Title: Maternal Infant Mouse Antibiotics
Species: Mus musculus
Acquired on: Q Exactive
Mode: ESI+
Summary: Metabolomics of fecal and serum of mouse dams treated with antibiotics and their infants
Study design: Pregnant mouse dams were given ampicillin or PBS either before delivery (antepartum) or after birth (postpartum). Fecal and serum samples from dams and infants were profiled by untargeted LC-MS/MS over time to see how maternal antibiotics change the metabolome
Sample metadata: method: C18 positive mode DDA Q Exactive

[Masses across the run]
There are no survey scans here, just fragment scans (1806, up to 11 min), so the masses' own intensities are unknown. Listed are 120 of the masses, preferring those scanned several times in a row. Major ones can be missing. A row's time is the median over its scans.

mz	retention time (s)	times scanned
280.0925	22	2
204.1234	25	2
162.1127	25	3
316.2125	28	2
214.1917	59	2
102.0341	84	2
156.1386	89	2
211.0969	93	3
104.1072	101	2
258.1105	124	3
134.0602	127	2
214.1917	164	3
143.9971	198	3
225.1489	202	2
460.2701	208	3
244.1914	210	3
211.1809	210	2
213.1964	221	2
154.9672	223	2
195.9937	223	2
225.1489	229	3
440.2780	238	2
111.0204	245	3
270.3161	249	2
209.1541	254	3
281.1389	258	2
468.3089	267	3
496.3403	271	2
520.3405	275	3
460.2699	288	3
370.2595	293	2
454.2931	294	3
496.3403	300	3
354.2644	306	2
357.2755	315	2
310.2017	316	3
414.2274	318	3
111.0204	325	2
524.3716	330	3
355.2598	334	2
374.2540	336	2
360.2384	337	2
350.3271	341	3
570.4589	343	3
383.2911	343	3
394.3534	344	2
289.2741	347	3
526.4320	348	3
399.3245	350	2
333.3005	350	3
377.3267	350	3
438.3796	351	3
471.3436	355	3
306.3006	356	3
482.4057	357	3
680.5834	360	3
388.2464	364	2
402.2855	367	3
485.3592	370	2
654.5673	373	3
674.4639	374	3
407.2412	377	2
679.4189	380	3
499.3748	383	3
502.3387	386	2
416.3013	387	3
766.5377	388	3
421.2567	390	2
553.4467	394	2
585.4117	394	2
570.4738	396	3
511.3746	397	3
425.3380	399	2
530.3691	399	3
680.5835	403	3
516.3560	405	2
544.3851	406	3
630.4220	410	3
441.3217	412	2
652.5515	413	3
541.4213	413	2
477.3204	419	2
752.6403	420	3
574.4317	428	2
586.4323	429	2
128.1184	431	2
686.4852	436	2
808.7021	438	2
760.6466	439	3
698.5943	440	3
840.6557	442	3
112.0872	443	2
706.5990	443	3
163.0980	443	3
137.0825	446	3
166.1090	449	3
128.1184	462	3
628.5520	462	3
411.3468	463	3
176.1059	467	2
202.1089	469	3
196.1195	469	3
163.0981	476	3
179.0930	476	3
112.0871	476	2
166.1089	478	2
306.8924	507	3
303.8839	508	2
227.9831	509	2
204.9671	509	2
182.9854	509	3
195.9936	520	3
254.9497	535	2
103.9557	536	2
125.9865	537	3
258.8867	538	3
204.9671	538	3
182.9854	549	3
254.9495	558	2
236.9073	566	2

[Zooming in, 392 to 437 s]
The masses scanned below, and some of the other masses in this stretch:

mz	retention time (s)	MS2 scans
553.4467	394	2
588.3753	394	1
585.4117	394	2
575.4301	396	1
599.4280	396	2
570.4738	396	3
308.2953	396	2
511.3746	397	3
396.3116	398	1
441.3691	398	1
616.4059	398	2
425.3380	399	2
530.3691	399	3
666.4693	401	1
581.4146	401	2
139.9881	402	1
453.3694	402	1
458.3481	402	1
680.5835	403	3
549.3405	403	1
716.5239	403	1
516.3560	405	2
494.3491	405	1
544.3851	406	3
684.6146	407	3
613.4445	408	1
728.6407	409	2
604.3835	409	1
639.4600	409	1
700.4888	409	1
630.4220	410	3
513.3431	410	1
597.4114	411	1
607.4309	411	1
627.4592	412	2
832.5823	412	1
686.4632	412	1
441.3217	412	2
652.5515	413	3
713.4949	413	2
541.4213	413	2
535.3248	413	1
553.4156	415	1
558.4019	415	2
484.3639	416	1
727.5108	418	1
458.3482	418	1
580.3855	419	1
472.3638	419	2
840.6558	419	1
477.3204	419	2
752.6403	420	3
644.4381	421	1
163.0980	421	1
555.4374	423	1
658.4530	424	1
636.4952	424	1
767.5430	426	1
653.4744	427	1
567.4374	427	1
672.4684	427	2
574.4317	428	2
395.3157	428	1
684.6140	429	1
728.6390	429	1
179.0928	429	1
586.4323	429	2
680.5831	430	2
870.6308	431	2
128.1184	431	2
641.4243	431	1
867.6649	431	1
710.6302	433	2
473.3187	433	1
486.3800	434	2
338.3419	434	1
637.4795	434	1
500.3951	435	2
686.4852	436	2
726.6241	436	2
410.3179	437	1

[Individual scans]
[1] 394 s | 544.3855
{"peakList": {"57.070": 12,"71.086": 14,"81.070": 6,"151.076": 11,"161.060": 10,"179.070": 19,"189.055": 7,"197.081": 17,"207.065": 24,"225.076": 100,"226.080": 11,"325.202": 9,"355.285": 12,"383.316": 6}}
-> Ion C29H54NO8+, likely [M+NH4]+ of C29H50O8; structure open. A better scan would help confirm this. (p = 0.84).
Fragment ions:
- 383.316 C23H43O4+
- 355.285 C21H39O4+
- 325.202 C18H29O5+
- 225.076 C11H13O5+
- 207.065 C11H11O4+
- 197.081 C10H13O4+
- 189.055 C11H9O3+
- 179.070 C10H11O3+
- 161.060 C10H9O2+
- 151.076 C9H11O2+
- 81.070 C6H9+
- 71.086 C5H11+
- 57.070 C4H9+

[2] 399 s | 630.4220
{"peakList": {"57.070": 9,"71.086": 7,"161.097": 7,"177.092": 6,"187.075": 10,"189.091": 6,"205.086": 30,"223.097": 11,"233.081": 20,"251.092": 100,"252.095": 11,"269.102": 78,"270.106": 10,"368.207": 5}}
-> Small ions: 71.086 C5H11+, 57.070 C4H9+.

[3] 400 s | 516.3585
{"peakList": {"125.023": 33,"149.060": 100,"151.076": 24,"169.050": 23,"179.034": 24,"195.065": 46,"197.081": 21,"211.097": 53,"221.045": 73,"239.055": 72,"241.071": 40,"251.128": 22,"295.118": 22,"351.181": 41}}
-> Small ions: 169.050 C8H9O4+, 151.076 C9H11O2+, 125.023 C6H5O3+.

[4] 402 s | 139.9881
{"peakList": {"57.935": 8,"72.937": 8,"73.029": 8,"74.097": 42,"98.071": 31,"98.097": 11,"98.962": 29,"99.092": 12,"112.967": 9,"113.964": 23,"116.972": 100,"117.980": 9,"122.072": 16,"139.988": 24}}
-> Likely inorganic or metal-containing ion. A better scan would help confirm this. (p = 0.78)

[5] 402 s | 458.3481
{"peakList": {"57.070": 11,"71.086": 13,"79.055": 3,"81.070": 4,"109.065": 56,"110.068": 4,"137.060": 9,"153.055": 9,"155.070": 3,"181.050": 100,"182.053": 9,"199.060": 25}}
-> Composition C25H48NO6+; not identified further. A better scan would help confirm this. (p = 0.92).
Fragment ions:
- 199.060 C9H11O5+
- 181.050 C9H9O4+
- 153.055 C8H9O3+
- 137.060 C8H9O2+
- 109.065 C7H9O+
- 81.070 C6H9+
- 71.086 C5H11+
- 57.070 C4H9+

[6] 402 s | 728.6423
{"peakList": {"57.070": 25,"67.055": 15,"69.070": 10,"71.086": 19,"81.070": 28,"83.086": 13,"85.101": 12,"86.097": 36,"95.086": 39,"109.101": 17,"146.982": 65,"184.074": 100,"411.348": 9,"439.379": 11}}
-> Small ions: 109.101 C8H13+, 95.086 C7H11+, 86.097 C5H12N+, 85.101 C6H13+, 83.086 C6H11+, 81.070 C6H9+, 71.086 C5H11+, 69.070 C5H9+, 67.055 C5H7+, 57.070 C4H9+.

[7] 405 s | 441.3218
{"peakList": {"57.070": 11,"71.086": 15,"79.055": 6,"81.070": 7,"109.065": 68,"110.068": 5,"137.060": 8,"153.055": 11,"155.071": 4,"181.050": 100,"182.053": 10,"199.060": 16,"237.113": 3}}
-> Tentative composition C25H45O6+. (p = 0.59).
Fragment ions:
- 199.060 C9H11O5+
- 181.050 C9H9O4+
- 155.071 C8H11O3+
- 153.055 C8H9O3+
- 137.060 C8H9O2+
- 109.065 C7H9O+
- 81.070 C6H9+
- 79.055 C6H7+
- 71.086 C5H11+
- 57.070 C4H9+
Chance of each structure for C25H44O6 [M+H]+:
- 3,4-bis(2-ethylhexoxycarbonyl)cyclohexane-1-carboxylic acid, CCCCC(CC)COC(=O)C1CCC(C(=O)O)CC1C(=O)OCC(CC)CCCC: 0.09
- 3,5-bis(2-ethylhexoxycarbonyl)cyclohexane-1-carboxylic acid, CCCCC(CC)COC(=O)C1CC(C(=O)O)CC(C(=O)OCC(CC)CCCC)C1: 0.05
- 2,5-bis(2-ethylhexoxycarbonyl)cyclohexane-1-carboxylic acid, CCCCC(CC)COC(=O)C1CCC(C(=O)OCC(CC)CCCC)C(C(=O)O)C1: 0.05
- CC(C)CCCCCOC(=O)C1CCC(C(=O)O)CC1C(=O)OCCCCCC(C)C: 0.04
- 3,4-bis(octoxycarbonyl)cyclohexane-1-carboxylic acid, CCCCCCCCOC(=O)C1CCC(C(=O)O)CC1C(=O)OCCCCCCCC: 0.03
- other: 0.74

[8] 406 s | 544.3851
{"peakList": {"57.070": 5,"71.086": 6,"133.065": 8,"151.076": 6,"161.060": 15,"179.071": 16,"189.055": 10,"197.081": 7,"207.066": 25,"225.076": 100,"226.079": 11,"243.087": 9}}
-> Ion C29H54NO8+, likely [M+NH4]+ of C29H50O8; structure open. A better scan would help confirm this. (p = 0.89).
Fragment ions:
- 243.087 C11H15O6+
- 225.076 C11H13O5+
- 207.066 C11H11O4+
- 197.081 C10H13O4+
- 189.055 C11H9O3+
- 179.071 C10H11O3+
- 161.060 C10H9O2+
- 151.076 C9H11O2+
- 133.065 C9H9O+
- 71.086 C5H11+
- 57.070 C4H9+

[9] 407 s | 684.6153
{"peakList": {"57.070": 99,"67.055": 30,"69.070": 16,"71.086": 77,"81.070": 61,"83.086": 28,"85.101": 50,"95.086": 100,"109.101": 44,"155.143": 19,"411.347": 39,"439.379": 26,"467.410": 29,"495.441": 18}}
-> Lipid: TG 38:0 (C41H78O6, [M+NH4]+).
Fragment ions:
- 495.441 C31H59O4+
- 467.410 C29H55O4+
- 439.379 C27H51O4+
- 411.347 C25H47O4+
- 155.143 C10H19O+
- 109.101 C8H13+
- 95.086 C7H11+
- 85.101 C6H13+
- 83.086 C6H11+
- 81.070 C6H9+
- 71.086 C5H11+
- 69.070 C5H9+
- 67.055 C5H7+
- 57.070 C4H9+

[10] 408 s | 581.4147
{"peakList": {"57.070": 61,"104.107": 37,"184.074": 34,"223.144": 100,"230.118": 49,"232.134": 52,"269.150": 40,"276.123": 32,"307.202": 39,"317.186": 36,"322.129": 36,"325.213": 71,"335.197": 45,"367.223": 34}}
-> Small ions: 104.107 C5H14NO+, 57.070 C4H9+.

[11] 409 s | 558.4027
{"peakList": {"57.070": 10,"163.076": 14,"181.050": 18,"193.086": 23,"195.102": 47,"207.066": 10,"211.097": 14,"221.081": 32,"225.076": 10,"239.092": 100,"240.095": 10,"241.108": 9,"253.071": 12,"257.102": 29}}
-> Ion C30H56NO8+, likely [M+NH4]+ of C30H52O8; structure open. A better scan would help confirm this. (p = 0.73).
Fragment ions:
- 257.102 C12H17O6+
- 253.071 C12H13O6+
- 241.108 C12H17O5+
- 239.092 C12H15O5+
- 225.076 C11H13O5+
- 221.081 C12H13O4+
- 211.097 C11H15O4+
- 207.066 C11H11O4+
- 195.102 C11H15O3+
- 193.086 C11H13O3+
- 181.050 C9H9O4+
- 163.076 C10H11O2+
- 57.070 C4H9+

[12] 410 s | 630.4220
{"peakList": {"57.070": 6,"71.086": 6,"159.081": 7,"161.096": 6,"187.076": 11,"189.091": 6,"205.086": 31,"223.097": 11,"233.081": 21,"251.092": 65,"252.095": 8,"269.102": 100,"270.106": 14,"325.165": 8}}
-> Small ions: 71.086 C5H11+, 57.070 C4H9+.

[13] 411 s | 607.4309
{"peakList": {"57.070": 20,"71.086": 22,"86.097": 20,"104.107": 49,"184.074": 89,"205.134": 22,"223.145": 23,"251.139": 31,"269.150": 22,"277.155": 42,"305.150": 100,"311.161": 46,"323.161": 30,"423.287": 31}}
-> Small ions: 104.107 C5H14NO+, 86.097 C5H12N+, 71.086 C5H11+, 57.070 C4H9+.

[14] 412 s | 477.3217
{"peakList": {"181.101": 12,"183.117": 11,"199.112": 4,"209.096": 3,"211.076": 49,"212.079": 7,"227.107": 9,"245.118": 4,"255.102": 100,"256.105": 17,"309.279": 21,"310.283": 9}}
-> Tentative composition C28H45O6+. (p = 0.54).
Fragment ions:
- 309.279 C20H37O2+
- 255.102 C16H15O3+
- 227.107 C15H15O2+
- 211.076 C14H11O2+
- 199.112 C14H15O+
- 183.117 C14H15+
- 181.101 C14H13+

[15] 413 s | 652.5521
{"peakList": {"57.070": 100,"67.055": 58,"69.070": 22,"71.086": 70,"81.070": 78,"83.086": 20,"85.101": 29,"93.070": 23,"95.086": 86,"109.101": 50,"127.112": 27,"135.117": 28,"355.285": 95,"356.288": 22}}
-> Ion C39H74NO6+, likely [M+NH4]+ of C39H70O6; structure open. (p = 0.94).
Fragment ions:
- 355.285 C21H39O4+
- 135.117 C10H15+
- 127.112 C8H15O+
- 109.101 C8H13+
- 95.086 C7H11+
- 93.070 C7H9+
- 85.101 C6H13+
- 83.086 C6H11+
- 81.070 C6H9+
- 71.086 C5H11+
- 69.070 C5H9+
- 67.055 C5H7+
- 57.070 C4H9+

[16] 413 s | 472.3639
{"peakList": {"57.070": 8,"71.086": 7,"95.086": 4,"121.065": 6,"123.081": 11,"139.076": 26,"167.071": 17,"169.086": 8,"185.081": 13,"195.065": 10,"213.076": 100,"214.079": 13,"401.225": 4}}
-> Ion C26H50NO6+, likely [M+NH4]+ of C26H46O6; structure open. A better scan would help confirm this. (p = 0.86).
Fragment ions:
- 213.076 C10H13O5+
- 195.065 C10H11O4+
- 185.081 C9H13O4+
- 169.086 C9H13O3+
- 167.071 C9H11O3+
- 139.076 C8H11O2+
- 123.081 C8H11O+
- 121.065 C8H9O+
- 95.086 C7H11+
- 71.086 C5H11+
- 57.070 C4H9+

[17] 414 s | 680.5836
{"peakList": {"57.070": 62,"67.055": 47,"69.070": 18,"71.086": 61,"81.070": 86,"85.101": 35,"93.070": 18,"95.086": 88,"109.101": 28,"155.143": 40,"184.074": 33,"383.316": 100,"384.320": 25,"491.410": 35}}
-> Level 3: TG 38:2 | C41H74O6 | [M+NH4]+. Only the total of carbons and double bonds is known.
Fragment ions:
- 491.410 C31H55O4+
- 383.316 C23H43O4+
- 155.143 C10H19O+
- 109.101 C8H13+
- 95.086 C7H11+
- 93.070 C7H9+
- 85.101 C6H13+
- 81.070 C6H9+
- 71.086 C5H11+
- 69.070 C5H9+
- 67.055 C5H7+
- 57.070 C4H9+

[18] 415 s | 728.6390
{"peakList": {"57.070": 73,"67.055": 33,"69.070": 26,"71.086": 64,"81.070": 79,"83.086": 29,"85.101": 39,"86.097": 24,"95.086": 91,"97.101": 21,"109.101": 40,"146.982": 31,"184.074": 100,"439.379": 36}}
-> Small ions: 109.101 C8H13+, 97.101 C7H13+, 95.086 C7H11+, 86.097 C5H12N+, 85.101 C6H13+, 83.086 C6H11+, 81.070 C6H9+, 71.086 C5H11+, 69.070 C5H9+, 67.055 C5H7+, 57.070 C4H9+.

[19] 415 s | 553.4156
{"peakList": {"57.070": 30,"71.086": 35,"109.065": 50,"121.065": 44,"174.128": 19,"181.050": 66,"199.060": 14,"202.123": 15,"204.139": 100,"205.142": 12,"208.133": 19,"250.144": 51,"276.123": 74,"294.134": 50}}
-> Small ions: 174.128 C12H16N+, 121.065 C8H9O+, 109.065 C7H9O+, 71.086 C5H11+, 57.070 C4H9+.

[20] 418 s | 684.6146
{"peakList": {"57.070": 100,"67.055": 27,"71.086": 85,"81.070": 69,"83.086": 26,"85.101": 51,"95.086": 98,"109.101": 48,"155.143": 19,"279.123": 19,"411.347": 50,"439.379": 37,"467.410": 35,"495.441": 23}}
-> Level 3: TG 38:0 | C41H78O6 | [M+NH4]+.
Fragment ions:
- 495.441 C31H59O4+
- 467.410 C29H55O4+
- 439.379 C27H51O4+
- 411.347 C25H47O4+
- 155.143 C10H19O+
- 109.101 C8H13+
- 95.086 C7H11+
- 85.101 C6H13+
- 83.086 C6H11+
- 81.070 C6H9+
- 71.086 C5H11+
- 67.055 C5H7+
- 57.070 C4H9+

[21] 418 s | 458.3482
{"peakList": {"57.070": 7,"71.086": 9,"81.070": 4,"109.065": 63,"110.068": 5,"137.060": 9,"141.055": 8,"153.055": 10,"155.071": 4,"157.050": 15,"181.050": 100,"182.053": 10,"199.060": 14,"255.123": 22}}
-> Composition C25H48NO6+; not identified further. (p = 0.94).
Fragment ions:
- 199.060 C9H11O5+
- 181.050 C9H9O4+
- 157.050 C7H9O4+
- 155.071 C8H11O3+
- 153.055 C8H9O3+
- 141.055 C7H9O3+
- 137.060 C8H9O2+
- 109.065 C7H9O+
- 81.070 C6H9+
- 71.086 C5H11+
- 57.070 C4H9+

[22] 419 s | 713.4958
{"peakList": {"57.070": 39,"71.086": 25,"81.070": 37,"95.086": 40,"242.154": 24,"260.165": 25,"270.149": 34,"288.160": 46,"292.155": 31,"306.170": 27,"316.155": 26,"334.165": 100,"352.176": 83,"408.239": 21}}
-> Candidate ion formulas, none certain: C38H69N2O10+ 0.21. Small ions: 95.086 C7H11+, 81.070 C6H9+, 71.086 C5H11+.

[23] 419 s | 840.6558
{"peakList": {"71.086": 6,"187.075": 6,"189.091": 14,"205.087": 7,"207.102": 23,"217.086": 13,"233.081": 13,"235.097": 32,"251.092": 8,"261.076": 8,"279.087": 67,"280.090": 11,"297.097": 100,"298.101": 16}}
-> Small ions: 71.086 C5H11+.

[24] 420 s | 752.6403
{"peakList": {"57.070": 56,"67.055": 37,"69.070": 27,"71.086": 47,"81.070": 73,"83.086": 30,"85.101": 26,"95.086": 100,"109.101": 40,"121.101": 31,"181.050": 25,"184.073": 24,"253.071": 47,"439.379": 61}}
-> Tentative composition C45H86NO7+.
Fragment ions:
- 439.379 C27H51O4+
- 253.071 C12H13O6+
- 181.050 C9H9O4+
- 121.101 C9H13+
- 109.101 C8H13+
- 95.086 C7H11+
- 85.101 C6H13+
- 83.086 C6H11+
- 81.070 C6H9+
- 71.086 C5H11+
- 69.070 C5H9+
- 67.055 C5H7+
- 57.070 C4H9+

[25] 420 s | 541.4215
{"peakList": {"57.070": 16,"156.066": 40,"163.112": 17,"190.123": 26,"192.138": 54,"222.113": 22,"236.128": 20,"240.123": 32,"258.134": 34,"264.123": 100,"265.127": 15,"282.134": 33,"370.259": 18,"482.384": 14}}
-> Best formula C30H53NO6 as [M+NH4]+; not identified further.
Fragment ions:
- 482.384 C28H52NO5+ (loss of C2H5NO)
- 370.259 C20H36NO5+
- 282.134 C14H20NO5+
- 264.123 C14H18NO4+
- 258.134 C12H20NO5+
- 240.123 C12H18NO4+
- 236.128 C13H18NO3+
- 222.113 C12H16NO3+
- 192.138 C12H18NO+
- 190.123 C12H16NO+
- 163.112 C11H15O+
- 156.066 C7H10NO3+
- 57.070 C4H9+

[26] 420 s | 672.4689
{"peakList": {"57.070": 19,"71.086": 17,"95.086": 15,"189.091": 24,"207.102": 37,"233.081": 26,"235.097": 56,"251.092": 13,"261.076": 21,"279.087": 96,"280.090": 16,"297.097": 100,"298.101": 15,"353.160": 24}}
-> Small ions: 95.086 C7H11+, 71.086 C5H11+, 57.070 C4H9+.

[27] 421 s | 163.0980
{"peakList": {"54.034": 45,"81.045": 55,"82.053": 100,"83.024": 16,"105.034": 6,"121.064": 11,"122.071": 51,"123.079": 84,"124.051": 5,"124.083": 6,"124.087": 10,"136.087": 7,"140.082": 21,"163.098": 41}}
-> Composition C8H11N4+; not identified further. (p = 1.00).
Fragment ions:
- 163.098 C8H11N4+ (precursor)
- 136.087 C7H10N3+ (loss of HCN)
- 124.087 C6H10N3+ (loss of C2HN)
- 123.079 C6H9N3+•
- 122.071 C6H8N3+ (loss of C2H3N)
- 121.064 C6H7N3+•
- 81.045 C4H5N2+ (loss of C4H6N2)
- 54.034 C3H4N+

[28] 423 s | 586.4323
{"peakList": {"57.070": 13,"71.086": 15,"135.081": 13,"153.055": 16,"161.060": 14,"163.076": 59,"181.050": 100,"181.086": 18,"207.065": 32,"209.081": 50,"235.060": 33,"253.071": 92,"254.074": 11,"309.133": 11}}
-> Ion C32H60NO8+, likely [M+NH4]+ of C32H56O8; structure open. (p = 0.78).
Fragment ions:
- 309.133 C16H21O6+
- 253.071 C12H13O6+
- 235.060 C12H11O5+
- 209.081 C11H13O4+
- 207.065 C11H11O4+
- 181.086 C10H13O3+
- 181.050 C9H9O4+
- 163.076 C10H11O2+
- 161.060 C10H9O2+
- 153.055 C8H9O3+
- 135.081 C9H11O+
- 71.086 C5H11+
- 57.070 C4H9+

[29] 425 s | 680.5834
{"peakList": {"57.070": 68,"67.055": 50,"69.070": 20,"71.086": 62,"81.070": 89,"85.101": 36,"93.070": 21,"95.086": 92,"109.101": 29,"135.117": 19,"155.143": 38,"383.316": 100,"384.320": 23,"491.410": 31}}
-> Lipid: TG 38:2 (C41H74O6, [M+NH4]+).
Fragment ions:
- 491.410 C31H55O4+
- 383.316 C23H43O4+
- 155.143 C10H19O+
- 135.117 C10H15+
- 109.101 C8H13+
- 95.086 C7H11+
- 93.070 C7H9+
- 85.101 C6H13+
- 81.070 C6H9+
- 71.086 C5H11+
- 69.070 C5H9+
- 67.055 C5H7+
- 57.070 C4H9+

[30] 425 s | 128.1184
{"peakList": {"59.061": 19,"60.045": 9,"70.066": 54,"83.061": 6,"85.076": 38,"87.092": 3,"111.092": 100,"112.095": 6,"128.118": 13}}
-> Composition C6H14N3+; not identified further. (p = 1.00).
Fragment ions:
- 128.118 C6H14N3+ (precursor)
- 111.092 C6H11N2+ (loss of NH3)
- 85.076 C4H9N2+ (loss of C2H5N)
- 83.061 C4H7N2+ (loss of C2H7N)
- 70.066 C4H8N+ (loss of C2H6N2)
- 59.061 C2H7N2+ (loss of C4H7N)
Chance of each structure for C6H13N3 [M+H]+:
- 2-(2-methyl-4,5-dihydroimidazol-1-yl)ethanamine, CC1=NCCN1CCN: 0.10
- other: 0.90

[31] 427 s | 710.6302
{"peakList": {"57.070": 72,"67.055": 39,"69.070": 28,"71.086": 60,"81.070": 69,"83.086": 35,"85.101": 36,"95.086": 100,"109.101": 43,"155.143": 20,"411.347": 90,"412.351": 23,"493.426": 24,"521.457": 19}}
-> Lipid: TG 40:1 (C43H80O6, [M+NH4]+).
Fragment ions:
- 521.457 C33H61O4+
- 493.426 C31H57O4+
- 411.347 C25H47O4+
- 155.143 C10H19O+
- 109.101 C8H13+
- 95.086 C7H11+
- 85.101 C6H13+
- 83.086 C6H11+
- 81.070 C6H9+
- 71.086 C5H11+
- 69.070 C5H9+
- 67.055 C5H7+
- 57.070 C4H9+

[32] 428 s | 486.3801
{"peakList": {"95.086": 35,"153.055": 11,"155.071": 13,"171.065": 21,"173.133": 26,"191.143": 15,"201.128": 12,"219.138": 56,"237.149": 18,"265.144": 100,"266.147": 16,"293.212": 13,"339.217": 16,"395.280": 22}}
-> Ion C27H52NO6+, likely [M+NH4]+ of C27H48O6; structure open. (p = 0.87). Class: Fatty Acyls.
Fragment ions:
- 265.144 C15H21O4+
- 237.149 C14H21O3+
- 219.138 C14H19O2+
- 201.128 C14H17O+
- 191.143 C13H19O+
- 173.133 C13H17+
- 171.065 C8H11O4+
- 155.071 C8H11O3+
- 153.055 C8H9O3+
- 95.086 C7H11+

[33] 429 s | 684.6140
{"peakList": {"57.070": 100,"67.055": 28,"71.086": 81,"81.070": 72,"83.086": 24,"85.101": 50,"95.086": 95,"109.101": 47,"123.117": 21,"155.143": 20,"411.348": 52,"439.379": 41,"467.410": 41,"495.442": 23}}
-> triacylglycerol; TG 38:0; C41H78O6; [M+NH4]+. Only the total of carbons and double bonds is known.
Fragment ions:
- 495.442 C31H59O4+
- 467.410 C29H55O4+
- 439.379 C27H51O4+
- 411.348 C25H47O4+
- 155.143 C10H19O+
- 123.117 C9H15+
- 109.101 C8H13+
- 95.086 C7H11+
- 85.101 C6H13+
- 83.086 C6H11+
- 81.070 C6H9+
- 71.086 C5H11+
- 67.055 C5H7+
- 57.070 C4H9+

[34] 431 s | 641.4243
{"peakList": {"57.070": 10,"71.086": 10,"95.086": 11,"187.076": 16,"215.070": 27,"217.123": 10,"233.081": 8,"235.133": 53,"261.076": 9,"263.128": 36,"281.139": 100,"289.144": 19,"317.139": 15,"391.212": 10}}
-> Small ions: 95.086 C7H11+, 71.086 C5H11+, 57.070 C4H9+.

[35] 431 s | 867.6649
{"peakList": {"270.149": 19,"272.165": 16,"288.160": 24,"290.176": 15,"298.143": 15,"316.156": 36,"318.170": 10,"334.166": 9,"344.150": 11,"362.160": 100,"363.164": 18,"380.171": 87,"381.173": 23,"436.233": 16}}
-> Not annotated.

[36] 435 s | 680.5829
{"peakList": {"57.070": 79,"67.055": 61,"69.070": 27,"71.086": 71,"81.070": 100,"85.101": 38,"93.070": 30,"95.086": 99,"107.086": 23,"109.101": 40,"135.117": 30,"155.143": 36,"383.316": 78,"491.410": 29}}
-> Level 3: TG 38:2 | C41H74O6 | [M+NH4]+.
Fragment ions:
- 491.410 C31H55O4+
- 383.316 C23H43O4+
- 155.143 C10H19O+
- 135.117 C10H15+
- 109.101 C8H13+
- 107.086 C8H11+
- 95.086 C7H11+
- 93.070 C7H9+
- 85.101 C6H13+
- 81.070 C6H9+
- 71.086 C5H11+
- 69.070 C5H9+
- 67.055 C5H7+
- 57.070 C4H9+

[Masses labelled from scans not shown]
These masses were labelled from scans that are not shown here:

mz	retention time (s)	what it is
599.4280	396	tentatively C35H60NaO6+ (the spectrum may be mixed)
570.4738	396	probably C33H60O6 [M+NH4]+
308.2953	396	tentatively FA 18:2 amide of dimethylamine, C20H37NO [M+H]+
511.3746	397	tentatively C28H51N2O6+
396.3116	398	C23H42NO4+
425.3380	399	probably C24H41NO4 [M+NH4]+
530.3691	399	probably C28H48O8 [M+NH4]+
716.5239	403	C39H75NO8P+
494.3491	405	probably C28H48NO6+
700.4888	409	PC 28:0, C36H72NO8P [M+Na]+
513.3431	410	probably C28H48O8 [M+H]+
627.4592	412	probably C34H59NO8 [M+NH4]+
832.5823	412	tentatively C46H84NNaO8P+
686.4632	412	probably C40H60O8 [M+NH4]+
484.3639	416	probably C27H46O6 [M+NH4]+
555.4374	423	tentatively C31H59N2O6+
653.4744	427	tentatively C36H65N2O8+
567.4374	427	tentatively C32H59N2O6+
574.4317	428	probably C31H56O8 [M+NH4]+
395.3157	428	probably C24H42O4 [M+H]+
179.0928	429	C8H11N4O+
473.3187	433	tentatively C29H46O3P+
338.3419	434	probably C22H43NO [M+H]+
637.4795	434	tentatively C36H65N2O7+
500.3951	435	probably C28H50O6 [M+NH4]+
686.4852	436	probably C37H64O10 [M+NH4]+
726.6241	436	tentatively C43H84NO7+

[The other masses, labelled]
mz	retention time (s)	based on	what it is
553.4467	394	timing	probably [M+H]+ of the molecule that gives 570.4738 (C33H60O6)
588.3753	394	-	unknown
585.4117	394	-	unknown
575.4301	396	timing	probably [M+Na]+ of the molecule that gives 570.4738 (C33H60O6)
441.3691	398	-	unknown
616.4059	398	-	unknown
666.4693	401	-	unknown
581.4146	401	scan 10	unknown
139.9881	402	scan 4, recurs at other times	probably an inorganic or metal-containing ion (perhaps background, or a peak's tail)
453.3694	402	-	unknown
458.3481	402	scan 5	probably C25H48NO6+
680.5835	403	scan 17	TG 38:2, C41H74O6 [M+NH4]+
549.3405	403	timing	probably [M+Na]+ of the molecule that gives 544.3851 (C29H50O8)
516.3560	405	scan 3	unknown
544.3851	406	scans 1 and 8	probably C29H50O8 [M+NH4]+
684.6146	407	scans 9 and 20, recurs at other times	TG 38:0, C41H78O6 [M+NH4]+ (perhaps background, or a peak's tail)
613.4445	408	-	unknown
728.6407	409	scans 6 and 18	unknown
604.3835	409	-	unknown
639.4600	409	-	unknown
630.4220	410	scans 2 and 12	unknown
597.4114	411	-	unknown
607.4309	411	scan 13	unknown
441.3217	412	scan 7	tentatively C25H45O6+
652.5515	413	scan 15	probably C39H70O6 [M+NH4]+
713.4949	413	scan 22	unknown
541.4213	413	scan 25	probably C30H53NO6 [M+NH4]+
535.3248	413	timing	probably [M+Na]+ of the molecule that gives 513.3431 (C28H48O8)
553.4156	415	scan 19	unknown
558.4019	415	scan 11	probably C30H52O8 [M+NH4]+
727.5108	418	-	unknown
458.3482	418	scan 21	C25H48NO6+
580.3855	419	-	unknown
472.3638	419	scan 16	probably C26H46O6 [M+NH4]+
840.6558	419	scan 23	unknown
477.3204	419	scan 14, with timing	tentatively C28H45O6+, though it may just be [M+Na]+ of the molecule that gives 472.3638 (C26H46O6)
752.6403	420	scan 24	tentatively C45H86NO7+
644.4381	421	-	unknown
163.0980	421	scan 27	C8H11N4+
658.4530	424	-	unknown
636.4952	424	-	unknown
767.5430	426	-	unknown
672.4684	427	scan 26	unknown
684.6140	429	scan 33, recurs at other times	TG 38:0, C41H78O6 [M+NH4]+ (perhaps background, or a peak's tail)
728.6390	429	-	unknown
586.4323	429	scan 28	probably C32H56O8 [M+NH4]+
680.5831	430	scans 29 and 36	TG 38:2, C41H74O6 [M+NH4]+
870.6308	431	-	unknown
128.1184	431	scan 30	C6H14N3+
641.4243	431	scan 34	unknown
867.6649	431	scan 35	unknown
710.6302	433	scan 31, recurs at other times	TG 40:1, C43H80O6 [M+NH4]+ (perhaps background, or a peak's tail)
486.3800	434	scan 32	probably C27H48O6 [M+NH4]+
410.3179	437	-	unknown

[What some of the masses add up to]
- At 396 s, 3 masses probably come from one molecule, C33H60O6: 570.4738 [M+NH4]+, 553.4467 [M+H]+ and 575.4301 [M+Na]+.
- At 406 s, 2 masses probably come from one molecule, C29H50O8: 544.3851 [M+NH4]+ and 549.3405 [M+Na]+.
- At 410 s, 2 masses probably come from one molecule, C28H48O8: 513.3431 [M+H]+ and 535.3248 [M+Na]+.